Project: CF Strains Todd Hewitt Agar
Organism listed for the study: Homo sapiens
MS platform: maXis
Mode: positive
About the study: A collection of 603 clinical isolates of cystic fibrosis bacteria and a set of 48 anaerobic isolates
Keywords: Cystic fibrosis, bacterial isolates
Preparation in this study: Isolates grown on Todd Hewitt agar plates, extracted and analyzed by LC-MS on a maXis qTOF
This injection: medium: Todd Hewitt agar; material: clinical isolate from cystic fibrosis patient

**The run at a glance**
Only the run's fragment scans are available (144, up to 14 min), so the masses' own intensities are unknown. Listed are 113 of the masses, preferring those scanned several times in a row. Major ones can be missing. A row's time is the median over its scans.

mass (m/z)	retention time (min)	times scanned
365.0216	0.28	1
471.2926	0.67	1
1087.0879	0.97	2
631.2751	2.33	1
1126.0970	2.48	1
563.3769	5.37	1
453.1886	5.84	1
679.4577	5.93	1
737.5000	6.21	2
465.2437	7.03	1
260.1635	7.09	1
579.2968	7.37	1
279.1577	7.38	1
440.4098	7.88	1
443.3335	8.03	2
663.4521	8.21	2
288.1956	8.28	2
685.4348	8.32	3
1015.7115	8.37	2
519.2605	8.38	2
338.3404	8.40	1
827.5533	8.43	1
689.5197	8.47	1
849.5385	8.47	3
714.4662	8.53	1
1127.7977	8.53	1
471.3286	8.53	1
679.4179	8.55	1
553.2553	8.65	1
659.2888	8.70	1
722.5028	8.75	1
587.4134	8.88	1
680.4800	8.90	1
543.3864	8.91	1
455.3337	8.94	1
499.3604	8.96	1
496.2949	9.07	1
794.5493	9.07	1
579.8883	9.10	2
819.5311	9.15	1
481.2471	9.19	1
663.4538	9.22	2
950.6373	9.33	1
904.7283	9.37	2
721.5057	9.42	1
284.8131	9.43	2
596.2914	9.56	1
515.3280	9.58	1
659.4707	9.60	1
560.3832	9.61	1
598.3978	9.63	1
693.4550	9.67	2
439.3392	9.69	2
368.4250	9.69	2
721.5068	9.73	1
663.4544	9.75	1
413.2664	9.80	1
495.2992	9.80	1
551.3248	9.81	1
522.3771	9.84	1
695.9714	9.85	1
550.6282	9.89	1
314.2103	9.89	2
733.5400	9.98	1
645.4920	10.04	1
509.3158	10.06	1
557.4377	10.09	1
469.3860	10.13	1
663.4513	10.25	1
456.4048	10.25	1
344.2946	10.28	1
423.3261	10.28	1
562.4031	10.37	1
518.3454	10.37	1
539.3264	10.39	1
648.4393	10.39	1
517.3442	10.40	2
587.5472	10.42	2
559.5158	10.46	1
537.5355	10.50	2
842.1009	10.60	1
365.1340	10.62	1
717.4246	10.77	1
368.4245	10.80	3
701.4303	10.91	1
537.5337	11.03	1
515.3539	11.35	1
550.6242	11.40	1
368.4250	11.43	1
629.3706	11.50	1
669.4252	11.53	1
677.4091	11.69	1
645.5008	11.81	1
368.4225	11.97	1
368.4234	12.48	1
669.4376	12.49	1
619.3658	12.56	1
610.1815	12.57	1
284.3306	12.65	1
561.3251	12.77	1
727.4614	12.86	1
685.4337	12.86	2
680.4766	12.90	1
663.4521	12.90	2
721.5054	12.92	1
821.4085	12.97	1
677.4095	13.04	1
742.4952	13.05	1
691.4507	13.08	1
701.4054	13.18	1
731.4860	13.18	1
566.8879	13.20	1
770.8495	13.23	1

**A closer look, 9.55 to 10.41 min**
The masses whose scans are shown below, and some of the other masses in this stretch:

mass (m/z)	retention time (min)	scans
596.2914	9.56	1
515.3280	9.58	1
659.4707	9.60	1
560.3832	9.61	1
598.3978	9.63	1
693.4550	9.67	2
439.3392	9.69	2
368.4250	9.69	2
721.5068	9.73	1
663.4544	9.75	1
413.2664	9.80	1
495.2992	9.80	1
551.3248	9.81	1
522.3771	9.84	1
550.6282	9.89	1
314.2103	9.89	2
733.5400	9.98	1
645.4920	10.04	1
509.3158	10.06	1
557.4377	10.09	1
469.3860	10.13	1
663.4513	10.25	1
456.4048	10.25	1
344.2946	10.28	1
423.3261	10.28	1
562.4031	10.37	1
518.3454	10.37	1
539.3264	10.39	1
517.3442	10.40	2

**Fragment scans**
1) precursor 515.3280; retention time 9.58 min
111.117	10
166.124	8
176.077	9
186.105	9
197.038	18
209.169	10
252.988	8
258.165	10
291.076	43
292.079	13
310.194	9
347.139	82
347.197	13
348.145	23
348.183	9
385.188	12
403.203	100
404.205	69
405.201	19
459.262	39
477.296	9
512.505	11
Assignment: Ion C31H48O4P+, likely [M+H]+ of C31H47O4P; structure open. Confidence 0.83.
Possible structures for C31H47O4P [M+H]+ (probability):
CC(=O)CP(=O)(Oc1ccc(C(C)(C)C)cc1C(C)(C)C)Oc1ccc(C(C)(C)C)cc1C(C)(C)C (in silico): 6%
CC(C)(C)c1cc2c(c(C(C)(C)C)c1)OP(=O)(O)Oc1c(cc(C(C)(C)C)cc1C(C)(C)C)CCC2: 6%
other: 88%
Peak formulas, by exact mass:
459.262: C27H40O4P+ (loss of C4H8)
403.203: C23H32O4P+ (loss of C8H16)
347.139: C19H24O4P+ (loss of C12H24)
291.076: C15H16O4P+
111.117: C8H15+

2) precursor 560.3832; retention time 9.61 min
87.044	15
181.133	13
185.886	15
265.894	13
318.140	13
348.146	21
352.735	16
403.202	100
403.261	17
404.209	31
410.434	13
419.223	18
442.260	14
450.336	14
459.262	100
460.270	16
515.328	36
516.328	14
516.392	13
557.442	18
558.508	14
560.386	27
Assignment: Mass differences fit CO2 to 516.392. By mass alone: 87.044 C4H7O2+.

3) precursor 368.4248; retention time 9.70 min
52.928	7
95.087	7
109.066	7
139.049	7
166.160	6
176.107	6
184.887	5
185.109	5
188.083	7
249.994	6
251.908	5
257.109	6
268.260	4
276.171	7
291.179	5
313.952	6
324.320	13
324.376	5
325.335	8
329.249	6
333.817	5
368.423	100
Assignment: Tentative composition C25H54N+.

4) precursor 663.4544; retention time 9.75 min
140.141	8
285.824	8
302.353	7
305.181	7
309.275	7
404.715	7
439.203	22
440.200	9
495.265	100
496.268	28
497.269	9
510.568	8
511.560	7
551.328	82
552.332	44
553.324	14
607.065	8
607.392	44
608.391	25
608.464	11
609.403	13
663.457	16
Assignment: Tentatively Tris(2,4-di-tert-butylphenyl)phosphate, CC(C)(C)c1ccc(OP(=O)(Oc2ccc(C(C)(C)C)cc2C(C)(C)C)Oc2ccc(C(C)(C)C)cc2C(C)(C)C)c(C(C)(C)C)c1 (C42H63O4P, [M+H]+). Confidence 0.56. Likely class: Organic phosphoric acids and derivatives.
Possible structures for C42H63O4P [M+H]+ (probability):
Tris(2,4-di-tert-butylphenyl)phosphate, CC(C)(C)c1ccc(OP(=O)(Oc2ccc(C(C)(C)C)cc2C(C)(C)C)Oc2ccc(C(C)(C)C)cc2C(C)(C)C)c(C(C)(C)C)c1: 56%
other: 44%
Peak formulas, by exact mass:
663.457: C42H64O4P+ (precursor)
609.403: C38H58O4P+ (loss of C4H6)
607.392: C38H56O4P+ (loss of C4H8)
551.328: C34H48O4P+ (loss of C8H16)
495.265: C30H40O4P+ (loss of C12H24)
439.203: C26H32O4P+

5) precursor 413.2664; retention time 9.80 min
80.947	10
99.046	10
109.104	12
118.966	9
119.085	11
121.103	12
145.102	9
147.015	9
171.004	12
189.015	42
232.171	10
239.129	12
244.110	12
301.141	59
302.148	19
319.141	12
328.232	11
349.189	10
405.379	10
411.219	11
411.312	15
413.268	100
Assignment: Tentatively Diisooctyl phthalate, CC(C)CCCCCOC(=O)c1ccccc1C(=O)OCCCCCC(C)C or a related isomer (C24H38O4, [M+Na]+).

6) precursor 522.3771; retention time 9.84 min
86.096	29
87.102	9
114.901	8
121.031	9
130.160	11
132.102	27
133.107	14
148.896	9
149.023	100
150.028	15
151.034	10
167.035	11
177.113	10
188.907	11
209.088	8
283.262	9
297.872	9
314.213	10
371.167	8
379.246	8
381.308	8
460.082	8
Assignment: Tentative composition C30H52NO6+. Confidence 0.63.
Peak formulas, by exact mass:
379.246: C22H35O5+ (loss of C8H17NO)
283.262: C18H35O2+
149.023: C8H5O3+

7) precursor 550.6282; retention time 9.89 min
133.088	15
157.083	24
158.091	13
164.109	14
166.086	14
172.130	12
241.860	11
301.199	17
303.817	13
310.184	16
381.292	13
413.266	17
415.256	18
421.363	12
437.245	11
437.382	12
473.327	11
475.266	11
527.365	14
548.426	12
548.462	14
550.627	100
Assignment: Tentative composition C38H80N+. Much of the strong signal is not assigned to this ion.

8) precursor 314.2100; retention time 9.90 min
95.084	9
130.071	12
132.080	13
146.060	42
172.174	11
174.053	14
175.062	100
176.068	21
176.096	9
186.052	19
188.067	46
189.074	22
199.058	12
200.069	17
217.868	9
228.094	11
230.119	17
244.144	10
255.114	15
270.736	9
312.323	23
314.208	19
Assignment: Ion C20H28NO2+, likely [M+H]+ of C20H27NO2; structure open. Confidence 0.83.
Possible structures for C20H27NO2 [M+H]+ (probability):
1-hydroxy-2-[(Z)-undec-4-enyl]quinolin-4-one, CCCCCCC=CCCCc1cc(=O)c2ccccc2n1O: 15%
other: 85%
Peak formulas, by exact mass:
314.208: C20H28NO2+ (precursor)
230.119: C14H16NO2+ (loss of C6H12)
200.069: C12H10NO2+ (loss of C8H18)
174.053: C10H8NO2+ (loss of C10H20)
146.060: C9H8NO+ (loss of C11H20O)
132.080: C9H10N+ (loss of C11H18O2)

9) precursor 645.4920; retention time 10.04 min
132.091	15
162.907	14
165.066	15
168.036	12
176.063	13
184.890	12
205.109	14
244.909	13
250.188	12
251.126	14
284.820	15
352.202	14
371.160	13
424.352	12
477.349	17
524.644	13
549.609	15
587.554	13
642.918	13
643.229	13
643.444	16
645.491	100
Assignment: Tentative composition C34H70NaO9+. Another ion of the same compound would help confirm this.

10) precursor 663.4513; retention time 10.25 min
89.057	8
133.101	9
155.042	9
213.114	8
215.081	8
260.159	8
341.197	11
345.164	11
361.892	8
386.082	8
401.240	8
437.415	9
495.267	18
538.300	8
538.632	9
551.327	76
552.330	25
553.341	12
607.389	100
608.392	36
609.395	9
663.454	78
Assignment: Ion C42H64O4P+, likely [M+H]+ of C42H63O4P; structure open. Confidence 0.83. Likely class: Organic phosphoric acids and derivatives.
Possible structures for C42H63O4P [M+H]+ (probability):
Tris(2,4-di-tert-butylphenyl)phosphate, CC(C)(C)c1ccc(OP(=O)(Oc2ccc(C(C)(C)C)cc2C(C)(C)C)Oc2ccc(C(C)(C)C)cc2C(C)(C)C)c(C(C)(C)C)c1: 31%
other: 69%
Peak formulas, by exact mass:
663.454: C42H64O4P+ (precursor)
607.389: C38H56O4P+ (loss of C4H8)
553.341: C34H50O4P+ (loss of C8H14)
551.327: C34H48O4P+ (loss of C8H16)
495.267: C30H40O4P+ (loss of C12H24)
437.415: C32H53+
345.164: C27H21+
215.081: C10H16O3P+
133.101: C10H13+

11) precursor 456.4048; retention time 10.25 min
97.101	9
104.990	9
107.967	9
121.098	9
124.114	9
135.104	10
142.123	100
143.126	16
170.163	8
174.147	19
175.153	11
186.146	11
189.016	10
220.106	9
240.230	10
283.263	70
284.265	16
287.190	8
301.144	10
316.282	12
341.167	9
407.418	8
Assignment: Tentative composition C27H54NO4+. Confidence 0.85.
Peak formulas, by exact mass:
316.282: C18H38NO3+ (loss of C9H16O)
283.263: C18H35O2+ (loss of C9H19NO2)
240.230: C15H30NO+
174.147: C9H20NO2+
142.123: C8H16NO+
97.101: C7H13+

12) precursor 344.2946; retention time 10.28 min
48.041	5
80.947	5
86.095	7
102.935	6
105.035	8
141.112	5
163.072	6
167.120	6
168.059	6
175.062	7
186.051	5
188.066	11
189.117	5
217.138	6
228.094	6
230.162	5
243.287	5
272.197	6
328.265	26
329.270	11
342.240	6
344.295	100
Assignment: Tentative composition C23H38NO+.

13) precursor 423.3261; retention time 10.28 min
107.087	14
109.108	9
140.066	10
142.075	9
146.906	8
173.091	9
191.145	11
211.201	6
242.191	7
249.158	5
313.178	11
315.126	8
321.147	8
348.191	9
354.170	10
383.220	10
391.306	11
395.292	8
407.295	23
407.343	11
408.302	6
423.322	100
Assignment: Mass differences fit C2H4 to 395.292. By mass alone: 107.087 C8H11+.

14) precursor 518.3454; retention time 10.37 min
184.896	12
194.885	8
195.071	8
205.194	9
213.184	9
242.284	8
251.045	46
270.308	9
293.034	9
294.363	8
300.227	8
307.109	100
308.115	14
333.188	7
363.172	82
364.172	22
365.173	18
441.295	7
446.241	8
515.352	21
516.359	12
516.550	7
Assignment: Ion C31H50O4P+, likely [M+H]+ of C31H49O4P; structure open. Confidence 0.82. Likely class: Organic phosphoric acids and derivatives. What was isolated is the M+1 isotope of that ion.

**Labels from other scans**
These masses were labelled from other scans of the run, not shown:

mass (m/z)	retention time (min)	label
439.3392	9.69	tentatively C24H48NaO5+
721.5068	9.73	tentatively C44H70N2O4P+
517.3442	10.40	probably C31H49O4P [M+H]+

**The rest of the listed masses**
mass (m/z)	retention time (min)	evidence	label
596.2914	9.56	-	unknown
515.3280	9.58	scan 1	probably C31H47O4P [M+H]+
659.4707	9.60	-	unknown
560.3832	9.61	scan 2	unknown
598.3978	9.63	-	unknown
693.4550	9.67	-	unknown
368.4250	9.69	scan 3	tentatively C25H54N+
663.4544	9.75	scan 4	tentatively Tris(2,4-di-tert-butylphenyl)phosphate, C42H63O4P [M+H]+, usually a lab contaminant
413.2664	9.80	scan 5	tentatively Diisooctyl phthalate or an isomer, C24H38O4 [M+Na]+, usually a lab contaminant
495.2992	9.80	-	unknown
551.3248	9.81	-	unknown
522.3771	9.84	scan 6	tentatively C30H52NO6+
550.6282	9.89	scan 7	tentatively C38H80N+ (the spectrum may be mixed)
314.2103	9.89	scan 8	probably C20H27NO2 [M+H]+
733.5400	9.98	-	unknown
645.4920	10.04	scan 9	tentatively C34H70NaO9+
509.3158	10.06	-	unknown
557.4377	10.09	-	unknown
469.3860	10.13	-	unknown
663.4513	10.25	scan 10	probably C42H63O4P [M+H]+
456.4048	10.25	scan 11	tentatively C27H54NO4+
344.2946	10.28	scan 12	tentatively C23H38NO+
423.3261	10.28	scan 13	unknown
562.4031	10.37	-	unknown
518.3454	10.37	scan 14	perhaps an isotope peak of C31H50O4P+
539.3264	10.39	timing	probably [M+Na]+ of the molecule that gives 517.3442 (C31H49O4P)

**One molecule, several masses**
- At 10.40 min, 2 masses probably come from one molecule, C31H49O4P: 517.3442 [M+H]+ and 539.3264 [M+Na]+.